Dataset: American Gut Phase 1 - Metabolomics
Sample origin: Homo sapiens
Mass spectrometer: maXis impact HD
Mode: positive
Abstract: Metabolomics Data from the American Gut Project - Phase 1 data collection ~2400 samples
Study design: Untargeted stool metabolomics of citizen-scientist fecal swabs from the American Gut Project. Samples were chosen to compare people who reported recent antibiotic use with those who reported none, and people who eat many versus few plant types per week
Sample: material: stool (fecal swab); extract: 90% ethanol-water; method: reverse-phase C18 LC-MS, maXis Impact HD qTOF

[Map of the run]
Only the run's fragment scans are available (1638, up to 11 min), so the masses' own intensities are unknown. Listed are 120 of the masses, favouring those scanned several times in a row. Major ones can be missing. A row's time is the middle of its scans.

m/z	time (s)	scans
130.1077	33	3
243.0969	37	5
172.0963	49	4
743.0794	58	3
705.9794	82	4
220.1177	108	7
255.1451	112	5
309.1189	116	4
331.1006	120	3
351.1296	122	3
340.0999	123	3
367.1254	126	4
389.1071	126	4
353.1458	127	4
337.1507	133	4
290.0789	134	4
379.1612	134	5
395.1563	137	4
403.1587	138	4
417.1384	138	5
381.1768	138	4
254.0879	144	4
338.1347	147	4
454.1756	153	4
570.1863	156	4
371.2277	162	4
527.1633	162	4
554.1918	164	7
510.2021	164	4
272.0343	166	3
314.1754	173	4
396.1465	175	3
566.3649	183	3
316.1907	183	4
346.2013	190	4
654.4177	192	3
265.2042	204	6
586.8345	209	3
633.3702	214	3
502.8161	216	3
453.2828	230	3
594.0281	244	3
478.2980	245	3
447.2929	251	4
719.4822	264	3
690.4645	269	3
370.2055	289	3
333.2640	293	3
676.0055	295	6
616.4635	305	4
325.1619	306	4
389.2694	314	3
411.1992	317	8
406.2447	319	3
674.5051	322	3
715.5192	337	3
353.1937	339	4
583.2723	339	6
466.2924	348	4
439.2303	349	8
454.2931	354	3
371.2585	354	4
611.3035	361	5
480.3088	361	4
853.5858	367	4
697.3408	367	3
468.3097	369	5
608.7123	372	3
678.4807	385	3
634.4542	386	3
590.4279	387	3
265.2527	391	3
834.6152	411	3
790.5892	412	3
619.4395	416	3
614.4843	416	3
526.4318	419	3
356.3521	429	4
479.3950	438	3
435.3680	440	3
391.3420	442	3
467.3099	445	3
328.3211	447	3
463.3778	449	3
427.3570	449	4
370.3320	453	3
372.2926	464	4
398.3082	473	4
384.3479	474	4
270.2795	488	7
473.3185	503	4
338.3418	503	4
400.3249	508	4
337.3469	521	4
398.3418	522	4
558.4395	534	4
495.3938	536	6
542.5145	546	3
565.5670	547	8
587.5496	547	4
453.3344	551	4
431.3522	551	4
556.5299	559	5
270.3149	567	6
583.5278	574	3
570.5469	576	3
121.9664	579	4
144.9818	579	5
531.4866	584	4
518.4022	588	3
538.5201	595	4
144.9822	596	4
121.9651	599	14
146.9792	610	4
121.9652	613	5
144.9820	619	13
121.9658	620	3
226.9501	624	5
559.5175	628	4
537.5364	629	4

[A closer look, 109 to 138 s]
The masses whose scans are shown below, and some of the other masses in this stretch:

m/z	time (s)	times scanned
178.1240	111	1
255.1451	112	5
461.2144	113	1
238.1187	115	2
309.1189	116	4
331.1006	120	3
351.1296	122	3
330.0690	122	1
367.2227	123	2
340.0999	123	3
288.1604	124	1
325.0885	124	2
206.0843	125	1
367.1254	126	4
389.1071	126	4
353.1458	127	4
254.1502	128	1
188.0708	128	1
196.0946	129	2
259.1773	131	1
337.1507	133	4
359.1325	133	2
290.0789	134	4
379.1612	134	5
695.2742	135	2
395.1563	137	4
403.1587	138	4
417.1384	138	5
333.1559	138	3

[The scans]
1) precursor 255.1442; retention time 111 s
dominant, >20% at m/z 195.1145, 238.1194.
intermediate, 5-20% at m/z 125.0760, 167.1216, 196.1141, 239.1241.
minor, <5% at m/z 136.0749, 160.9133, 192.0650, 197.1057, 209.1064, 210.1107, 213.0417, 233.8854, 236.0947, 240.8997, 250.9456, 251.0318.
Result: Best ion formula, uncertain: C11H19N4O3+. A better scan would help confirm this.
Peak formulas, by exact mass: 238.1194 C11H16N3O3+ (loss of NH3)

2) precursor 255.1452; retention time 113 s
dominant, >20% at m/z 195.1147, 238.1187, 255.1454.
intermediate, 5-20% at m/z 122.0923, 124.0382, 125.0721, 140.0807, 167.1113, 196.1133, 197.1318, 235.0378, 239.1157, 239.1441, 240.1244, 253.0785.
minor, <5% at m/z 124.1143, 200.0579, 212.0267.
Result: Best ion formula, uncertain: C11H19N4O3+. A better scan would help confirm this.
Peak formulas, by exact mass: 122.0923 C3H12N3O2+ (loss of C8H7NO); 124.0382 C6H6NO2+ (loss of C5H13N3O); 140.0807 C6H10N3O+ (loss of C5H9NO2); 238.1187 C11H16N3O3+ (loss of NH3); 255.1454 C11H19N4O3+ (precursor)

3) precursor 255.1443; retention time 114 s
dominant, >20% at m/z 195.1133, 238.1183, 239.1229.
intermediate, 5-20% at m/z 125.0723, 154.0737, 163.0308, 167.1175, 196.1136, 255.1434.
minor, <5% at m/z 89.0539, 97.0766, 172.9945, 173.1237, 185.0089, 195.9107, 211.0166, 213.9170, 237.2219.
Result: Best ion formula, uncertain: C11H19N4O3+. A better scan would help confirm this.
Peak formulas, by exact mass: 97.0766 C5H9N2+ (loss of C6H10N2O3); 167.1175 C9H15N2O+ (loss of C2H4N2O2); 195.1133 C10H15N2O2+ (loss of CH4N2O); 238.1183 C11H16N3O3+ (loss of NH3); 255.1434 C11H19N4O3+ (precursor)

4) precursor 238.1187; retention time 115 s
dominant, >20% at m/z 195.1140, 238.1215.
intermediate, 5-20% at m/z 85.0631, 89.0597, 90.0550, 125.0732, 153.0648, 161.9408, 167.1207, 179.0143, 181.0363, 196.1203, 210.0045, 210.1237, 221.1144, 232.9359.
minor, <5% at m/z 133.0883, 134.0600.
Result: Losses from the precursor: CO to 210.1237. By mass alone: 90.0550 C3H8NO2+, 89.0597 C4H9O2+. No formula scored well. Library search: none.

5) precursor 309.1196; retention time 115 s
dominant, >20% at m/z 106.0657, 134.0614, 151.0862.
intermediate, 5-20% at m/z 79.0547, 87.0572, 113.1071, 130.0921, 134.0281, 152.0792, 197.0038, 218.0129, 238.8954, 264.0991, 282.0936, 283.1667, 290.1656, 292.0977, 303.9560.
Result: By mass alone: 113.1071 C6H13N2+, 106.0657 C7H8N+, 79.0547 C6H7+. No formula scored well. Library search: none.

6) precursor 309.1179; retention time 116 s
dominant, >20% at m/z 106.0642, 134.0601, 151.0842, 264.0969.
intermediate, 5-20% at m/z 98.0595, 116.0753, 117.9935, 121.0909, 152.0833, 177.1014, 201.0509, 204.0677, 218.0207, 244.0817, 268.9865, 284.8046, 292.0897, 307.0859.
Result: Losses from the precursor: CH3NO to 264.0969. By mass alone: 106.0642 C7H8N+. Formula candidates: C13H17N4O5+, score 0.16. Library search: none.

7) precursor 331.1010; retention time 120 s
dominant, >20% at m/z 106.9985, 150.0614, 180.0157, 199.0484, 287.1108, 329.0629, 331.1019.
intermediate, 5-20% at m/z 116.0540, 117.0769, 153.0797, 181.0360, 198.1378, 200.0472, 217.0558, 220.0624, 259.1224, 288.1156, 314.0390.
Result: Losses from the precursor: CO2 to 287.1108. No formula scored well. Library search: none.

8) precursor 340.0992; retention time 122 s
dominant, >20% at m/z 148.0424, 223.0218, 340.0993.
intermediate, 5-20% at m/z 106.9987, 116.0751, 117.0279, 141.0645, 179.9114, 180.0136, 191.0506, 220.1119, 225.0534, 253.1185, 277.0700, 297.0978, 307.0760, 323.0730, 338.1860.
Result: Losses from the precursor: NH3 to 323.0730. Formula candidates: C11H22N3O5S2+, score 0.18. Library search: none.

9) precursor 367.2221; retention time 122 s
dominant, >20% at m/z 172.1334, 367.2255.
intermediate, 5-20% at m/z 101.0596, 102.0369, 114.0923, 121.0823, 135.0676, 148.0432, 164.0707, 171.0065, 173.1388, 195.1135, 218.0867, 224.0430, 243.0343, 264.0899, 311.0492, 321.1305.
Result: By mass alone: 172.1334 C9H18NO2+. No formula scored well. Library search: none.

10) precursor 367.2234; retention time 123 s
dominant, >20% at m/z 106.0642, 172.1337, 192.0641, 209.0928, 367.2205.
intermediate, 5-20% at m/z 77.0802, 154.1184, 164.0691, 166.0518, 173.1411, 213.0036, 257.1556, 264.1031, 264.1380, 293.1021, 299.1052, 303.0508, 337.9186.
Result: By mass alone: 172.1337 C9H18NO2+, 106.0642 C7H8N+. Formula candidates: C19H31N2O5+, score 0.09. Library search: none.

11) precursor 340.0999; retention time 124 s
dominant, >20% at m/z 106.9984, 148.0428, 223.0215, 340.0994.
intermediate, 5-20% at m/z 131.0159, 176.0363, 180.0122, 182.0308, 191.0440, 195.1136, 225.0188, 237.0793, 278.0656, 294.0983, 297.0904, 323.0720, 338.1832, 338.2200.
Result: Losses from the precursor: NH3 to 323.0720. Formula candidates: C11H22N3O5S2+, score 0.38. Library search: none.

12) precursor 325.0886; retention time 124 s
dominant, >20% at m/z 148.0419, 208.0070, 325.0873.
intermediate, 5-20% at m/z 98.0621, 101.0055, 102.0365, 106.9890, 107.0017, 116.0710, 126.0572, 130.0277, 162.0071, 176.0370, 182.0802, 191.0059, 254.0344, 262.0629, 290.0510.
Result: C11H21N2O5S2+; most likely C11H20N2O5S2 as [M+H]+. No structure assigned. Class: Carboxylic acids and derivatives.
Ranked candidates for C11H20N2O5S2 [M+H]+: CC(C)(SSC(C)(C)C(NC=O)C(=O)O)C(N)C(=O)O (in silico) 0.13; none of these 0.87
Peak formulas, by exact mass: 101.0055 C4H5OS+; 102.0365 C4H8NS+; 116.0710 C5H10NO2+; 148.0419 C5H10NO2S+ (loss of C6H11NO3S); 176.0370 C6H10NO3S+ (loss of C5H11NO2S); 182.0802 C9H12NO3+; 262.0629 C9H14N2O5S+•; 290.0510 C11H16NO4S2+ (loss of H2O + NH3); 325.0873 C11H21N2O5S2+ (precursor)

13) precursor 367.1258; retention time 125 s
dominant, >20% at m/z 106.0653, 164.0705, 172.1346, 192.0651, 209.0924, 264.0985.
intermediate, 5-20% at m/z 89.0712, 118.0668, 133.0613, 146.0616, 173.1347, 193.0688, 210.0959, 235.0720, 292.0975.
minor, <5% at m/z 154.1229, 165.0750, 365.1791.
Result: Best ion formula, uncertain: C18H18F3N2O3+. A better scan would help confirm this.
Ranked candidates for C18H17F3N2O3 [M+H]+: Ridogrel, O=C(O)CCCCON=C(c1cccnc1)c1cccc(C(F)(F)F)c1 0.22; none of these 0.78
Peak formulas, by exact mass: 89.0712 C3H9N2O+; 118.0668 C5H9FNO+; 133.0613 C4H9N2O3+; 146.0616 C6H9FNO2+; 154.1229 C9H16NO+; 192.0651 C10H10NO3+ (loss of C8H8F3N); 209.0924 C10H13N2O3+ (loss of C8H5F3); 235.0720 C14H10F3+ (loss of C4H8N2O3); 264.0985 C15H13F3N+ (loss of C3H5NO3)

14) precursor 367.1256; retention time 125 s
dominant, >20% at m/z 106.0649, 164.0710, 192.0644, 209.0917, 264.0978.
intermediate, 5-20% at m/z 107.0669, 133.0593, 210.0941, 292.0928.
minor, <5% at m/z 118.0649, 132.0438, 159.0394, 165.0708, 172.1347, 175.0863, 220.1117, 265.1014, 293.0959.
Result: C18H18F3N2O3+; most likely C18H17F3N2O3 as [M+H]+. No structure assigned. A better scan would help confirm this.
Ranked candidates for C18H17F3N2O3 [M+H]+: Ridogrel, O=C(O)CCCCON=C(c1cccnc1)c1cccc(C(F)(F)F)c1 0.25; none of these 0.75
Peak formulas, by exact mass: 106.0649 C7H8N+; 118.0649 C8H8N+; 192.0644 C10H10NO3+ (loss of C8H8F3N); 209.0917 C10H13N2O3+ (loss of C8H5F3); 264.0978 C15H13F3N+ (loss of C3H5NO3); 292.0928 C16H13F3NO+ (loss of C2H5NO2)

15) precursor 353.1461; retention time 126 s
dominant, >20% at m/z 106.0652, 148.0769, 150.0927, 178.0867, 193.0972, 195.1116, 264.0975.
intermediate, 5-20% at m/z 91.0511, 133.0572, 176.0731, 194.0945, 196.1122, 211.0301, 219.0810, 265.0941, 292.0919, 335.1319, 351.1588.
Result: C15H21N4O6+; most likely C15H20N4O6 as [M+H]+. No structure assigned.
Peak formulas, by exact mass: 106.0652 C7H8N+; 178.0867 C10H12NO2+ (loss of C5H9N3O4); 193.0972 C10H13N2O2+ (loss of C5H8N2O4); 194.0945 C11H14O3+•; 195.1116 C10H15N2O2+ (loss of C5H6N2O4); 264.0975 C12H14N3O4+ (loss of C3H7NO2); 292.0919 C13H14N3O5+ (loss of C2H7NO)

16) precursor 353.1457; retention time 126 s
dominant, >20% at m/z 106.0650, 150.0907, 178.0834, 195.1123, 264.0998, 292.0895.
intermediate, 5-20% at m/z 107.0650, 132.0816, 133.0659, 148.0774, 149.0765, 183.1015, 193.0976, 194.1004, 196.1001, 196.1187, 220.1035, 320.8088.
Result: C15H21N4O6+; most likely C15H20N4O6 as [M+H]+. No structure assigned.
Peak formulas, by exact mass: 106.0650 C7H8N+; 150.0907 C9H12NO+; 183.1015 C10H15O3+ (loss of C5H6N4O3); 193.0976 C10H13N2O2+ (loss of C5H8N2O4); 195.1123 C10H15N2O2+ (loss of C5H6N2O4)

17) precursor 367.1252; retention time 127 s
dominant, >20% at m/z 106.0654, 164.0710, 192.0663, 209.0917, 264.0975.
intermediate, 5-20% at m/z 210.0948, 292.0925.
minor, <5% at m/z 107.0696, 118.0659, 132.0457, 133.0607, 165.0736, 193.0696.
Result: C18H18F3N2O3+; most likely C18H17F3N2O3 as [M+H]+. No structure assigned. A better scan would help confirm this.
Ranked candidates for C18H17F3N2O3 [M+H]+: Ridogrel, O=C(O)CCCCON=C(c1cccnc1)c1cccc(C(F)(F)F)c1 0.25; none of these 0.75
Peak formulas, by exact mass: 133.0607 C4H9N2O3+; 192.0663 C10H10NO3+ (loss of C8H8F3N); 209.0917 C10H13N2O3+ (loss of C8H5F3); 264.0975 C15H13F3N+ (loss of C3H5NO3); 292.0925 C16H13F3NO+ (loss of C2H5NO2)

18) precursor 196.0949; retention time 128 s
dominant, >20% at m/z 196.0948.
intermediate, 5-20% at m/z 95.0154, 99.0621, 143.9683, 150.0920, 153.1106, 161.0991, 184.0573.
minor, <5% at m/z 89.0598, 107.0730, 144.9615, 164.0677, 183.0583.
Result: Best ion formula, uncertain: C8H15NNaO3+. This ion alone may not settle the call.

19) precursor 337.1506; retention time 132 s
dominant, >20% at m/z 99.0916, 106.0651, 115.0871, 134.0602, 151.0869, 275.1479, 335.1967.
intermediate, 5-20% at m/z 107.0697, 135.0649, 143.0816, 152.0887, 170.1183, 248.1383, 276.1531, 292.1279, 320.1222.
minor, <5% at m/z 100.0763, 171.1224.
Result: Best ion formula, uncertain: C15H21N4O5+.
Peak formulas, by exact mass: 99.0916 C5H11N2+; 100.0763 C5H10NO+; 106.0651 C7H8N+; 115.0871 C5H11N2O+; 134.0602 C8H8NO+; 143.0816 C6H11N2O2+ (loss of C9H10N2O3); 151.0869 C8H11N2O+ (loss of C7H10N2O4); 170.1183 C9H16NO2+ (loss of C6H5N3O3); 248.1383 C13H18N3O2+ (loss of C2H3NO3); 292.1279 C14H18N3O4+ (loss of CH3NO); 320.1222 C15H18N3O5+ (loss of NH3)

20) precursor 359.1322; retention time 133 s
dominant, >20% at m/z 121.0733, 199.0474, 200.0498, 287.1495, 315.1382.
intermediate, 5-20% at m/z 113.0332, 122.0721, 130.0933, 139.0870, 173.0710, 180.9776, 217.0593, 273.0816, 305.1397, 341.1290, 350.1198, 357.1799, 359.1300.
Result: By mass alone: 139.0870 C7H11N2O+. No formula scored well. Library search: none.

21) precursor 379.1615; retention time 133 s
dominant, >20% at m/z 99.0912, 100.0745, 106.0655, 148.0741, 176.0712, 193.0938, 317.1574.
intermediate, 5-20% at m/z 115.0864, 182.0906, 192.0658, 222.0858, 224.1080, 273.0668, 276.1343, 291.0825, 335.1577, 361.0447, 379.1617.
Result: Best ion formula, uncertain: C17H23N4O6+. A better scan would help confirm this.
Peak formulas, by exact mass: 99.0912 C5H11N2+; 106.0655 C7H8N+; 115.0864 C5H11N2O+; 148.0741 C7H8N4+•; 176.0712 C10H10NO2+; 192.0658 C10H10NO3+ (loss of C7H13N3O3); 222.0858 C10H12N3O3+ (loss of C7H11NO3); 224.1080 C15H14NO+ (loss of C2H9N3O5); 276.1343 C14H18N3O3+ (loss of C3H5NO3); 379.1617 C17H23N4O6+ (precursor)

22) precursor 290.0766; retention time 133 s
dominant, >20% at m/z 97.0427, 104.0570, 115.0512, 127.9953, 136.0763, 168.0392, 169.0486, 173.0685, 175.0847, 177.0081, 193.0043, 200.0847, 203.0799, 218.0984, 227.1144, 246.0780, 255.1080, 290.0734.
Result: By mass alone: 168.0392 C6H6N3O3+, 136.0763 C8H10NO+. No formula scored well. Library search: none.

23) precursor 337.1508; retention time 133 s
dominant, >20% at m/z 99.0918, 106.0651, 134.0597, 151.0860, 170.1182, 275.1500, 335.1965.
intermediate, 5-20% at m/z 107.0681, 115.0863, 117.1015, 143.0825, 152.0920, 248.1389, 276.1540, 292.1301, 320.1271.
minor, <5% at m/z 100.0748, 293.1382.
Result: Best ion formula, uncertain: C15H21N4O5+.
Peak formulas, by exact mass: 99.0918 C5H11N2+; 100.0748 C5H10NO+; 106.0651 C7H8N+; 115.0863 C5H11N2O+; 117.1015 C5H13N2O+; 134.0597 C8H8NO+; 151.0860 C8H11N2O+ (loss of C7H10N2O4); 170.1182 C9H16NO2+ (loss of C6H5N3O3); 248.1389 C13H18N3O2+ (loss of C2H3NO3); 275.1500 C14H19N4O2+ (loss of CH2O3); 292.1301 C14H18N3O4+ (loss of CH3NO)

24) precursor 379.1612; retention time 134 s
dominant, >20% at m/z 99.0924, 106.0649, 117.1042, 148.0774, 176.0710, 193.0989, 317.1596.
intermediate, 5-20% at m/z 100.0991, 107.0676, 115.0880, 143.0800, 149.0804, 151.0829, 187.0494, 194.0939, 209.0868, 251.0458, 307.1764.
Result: Best ion formula, uncertain: C17H23N4O6+.

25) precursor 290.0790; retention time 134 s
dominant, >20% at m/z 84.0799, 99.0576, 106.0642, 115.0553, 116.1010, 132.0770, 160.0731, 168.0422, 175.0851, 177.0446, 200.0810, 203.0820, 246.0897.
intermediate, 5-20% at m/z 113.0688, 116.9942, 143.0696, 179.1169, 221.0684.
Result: Losses from the precursor: CO2 to 246.0897. By mass alone: 106.0642 C7H8N+, 84.0799 C5H10N+. Formula candidates: C11H17NO6P+, score 0.34. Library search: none.

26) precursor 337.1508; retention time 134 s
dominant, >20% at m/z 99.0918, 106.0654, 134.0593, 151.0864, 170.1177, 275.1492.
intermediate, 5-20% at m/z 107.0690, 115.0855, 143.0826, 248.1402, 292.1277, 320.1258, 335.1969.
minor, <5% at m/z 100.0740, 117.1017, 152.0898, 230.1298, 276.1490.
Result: Best ion formula, uncertain: C15H21N4O5+.
Peak formulas, by exact mass: 99.0918 C5H11N2+; 106.0654 C7H8N+; 115.0855 C5H11N2O+; 134.0593 C8H8NO+; 151.0864 C8H11N2O+ (loss of C7H10N2O4); 170.1177 C9H16NO2+ (loss of C6H5N3O3); 248.1402 C13H18N3O2+ (loss of C2H3NO3); 275.1492 C14H19N4O2+ (loss of CH2O3); 292.1277 C14H18N3O4+ (loss of CH3NO)

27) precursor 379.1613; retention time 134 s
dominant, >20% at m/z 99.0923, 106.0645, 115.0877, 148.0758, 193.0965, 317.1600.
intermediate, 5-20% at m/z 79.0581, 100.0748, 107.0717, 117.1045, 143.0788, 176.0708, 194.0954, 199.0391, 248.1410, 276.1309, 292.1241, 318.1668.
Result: Best ion formula, uncertain: C17H23N4O6+.
Peak formulas, by exact mass: 99.0923 C5H11N2+; 100.0748 C5H10NO+; 106.0645 C7H8N+; 148.0758 C9H10NO+; 176.0708 C10H10NO2+; 193.0965 C10H13N2O2+ (loss of C7H10N2O4); 194.0954 C14H12N+ (loss of C3H11N3O6); 199.0391 C12H7O3+ (loss of C5H16N4O3); 248.1410 C15H20O3+•; 317.1600 C16H21N4O3+ (loss of CH2O3); 318.1668 C16H22N4O3+•

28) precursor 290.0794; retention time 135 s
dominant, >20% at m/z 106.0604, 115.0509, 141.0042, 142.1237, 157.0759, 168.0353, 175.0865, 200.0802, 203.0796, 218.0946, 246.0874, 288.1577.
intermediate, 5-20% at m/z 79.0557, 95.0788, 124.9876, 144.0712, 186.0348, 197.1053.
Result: By mass alone: 157.0759 C10H9N2+. No formula scored well. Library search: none.

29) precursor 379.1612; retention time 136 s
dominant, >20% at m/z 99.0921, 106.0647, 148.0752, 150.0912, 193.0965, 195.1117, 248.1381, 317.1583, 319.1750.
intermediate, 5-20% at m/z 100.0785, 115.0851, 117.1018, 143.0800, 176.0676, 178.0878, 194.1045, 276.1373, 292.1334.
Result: Best ion formula, uncertain: C17H23N4O6+.
Peak formulas, by exact mass: 99.0921 C5H11N2+; 106.0647 C7H8N+; 117.1018 C5H13N2O+; 148.0752 C9H10NO+; 150.0912 C9H12NO+; 193.0965 C10H13N2O2+ (loss of C7H10N2O4); 195.1117 C10H15N2O2+ (loss of C7H8N2O4); 248.1381 C13H18N3O2+ (loss of C4H5NO4)

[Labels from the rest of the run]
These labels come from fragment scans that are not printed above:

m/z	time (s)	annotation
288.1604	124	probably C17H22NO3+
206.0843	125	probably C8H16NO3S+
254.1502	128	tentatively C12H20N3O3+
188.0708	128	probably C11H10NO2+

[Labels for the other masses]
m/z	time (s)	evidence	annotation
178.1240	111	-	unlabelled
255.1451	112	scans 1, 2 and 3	tentatively C11H19N4O3+
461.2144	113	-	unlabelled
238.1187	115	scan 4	unlabelled
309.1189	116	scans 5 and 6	unlabelled
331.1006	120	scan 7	unlabelled
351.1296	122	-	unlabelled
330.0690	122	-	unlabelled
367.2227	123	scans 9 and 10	unlabelled
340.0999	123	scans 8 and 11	unlabelled
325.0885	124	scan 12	probably C11H20N2O5S2 [M+H]+
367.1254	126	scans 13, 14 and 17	probably C18H17F3N2O3 [M+H]+
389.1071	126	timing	probably [M+Na]+ of the molecule that gives 367.1254 (C18H17F3N2O3)
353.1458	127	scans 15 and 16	probably C15H20N4O6 [M+H]+
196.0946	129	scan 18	tentatively C8H15NNaO3+
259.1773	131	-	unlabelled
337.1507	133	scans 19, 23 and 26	tentatively C15H21N4O5+
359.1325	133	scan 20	unlabelled
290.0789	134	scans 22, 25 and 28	unlabelled
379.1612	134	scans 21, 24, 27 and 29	tentatively C17H23N4O6+
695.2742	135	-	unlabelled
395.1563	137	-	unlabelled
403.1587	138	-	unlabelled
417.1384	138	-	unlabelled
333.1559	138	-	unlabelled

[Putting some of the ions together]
- At 126 s, 2 masses probably come from one molecule, C18H17F3N2O3: 367.1254 [M+H]+ and 389.1071 [M+Na]+.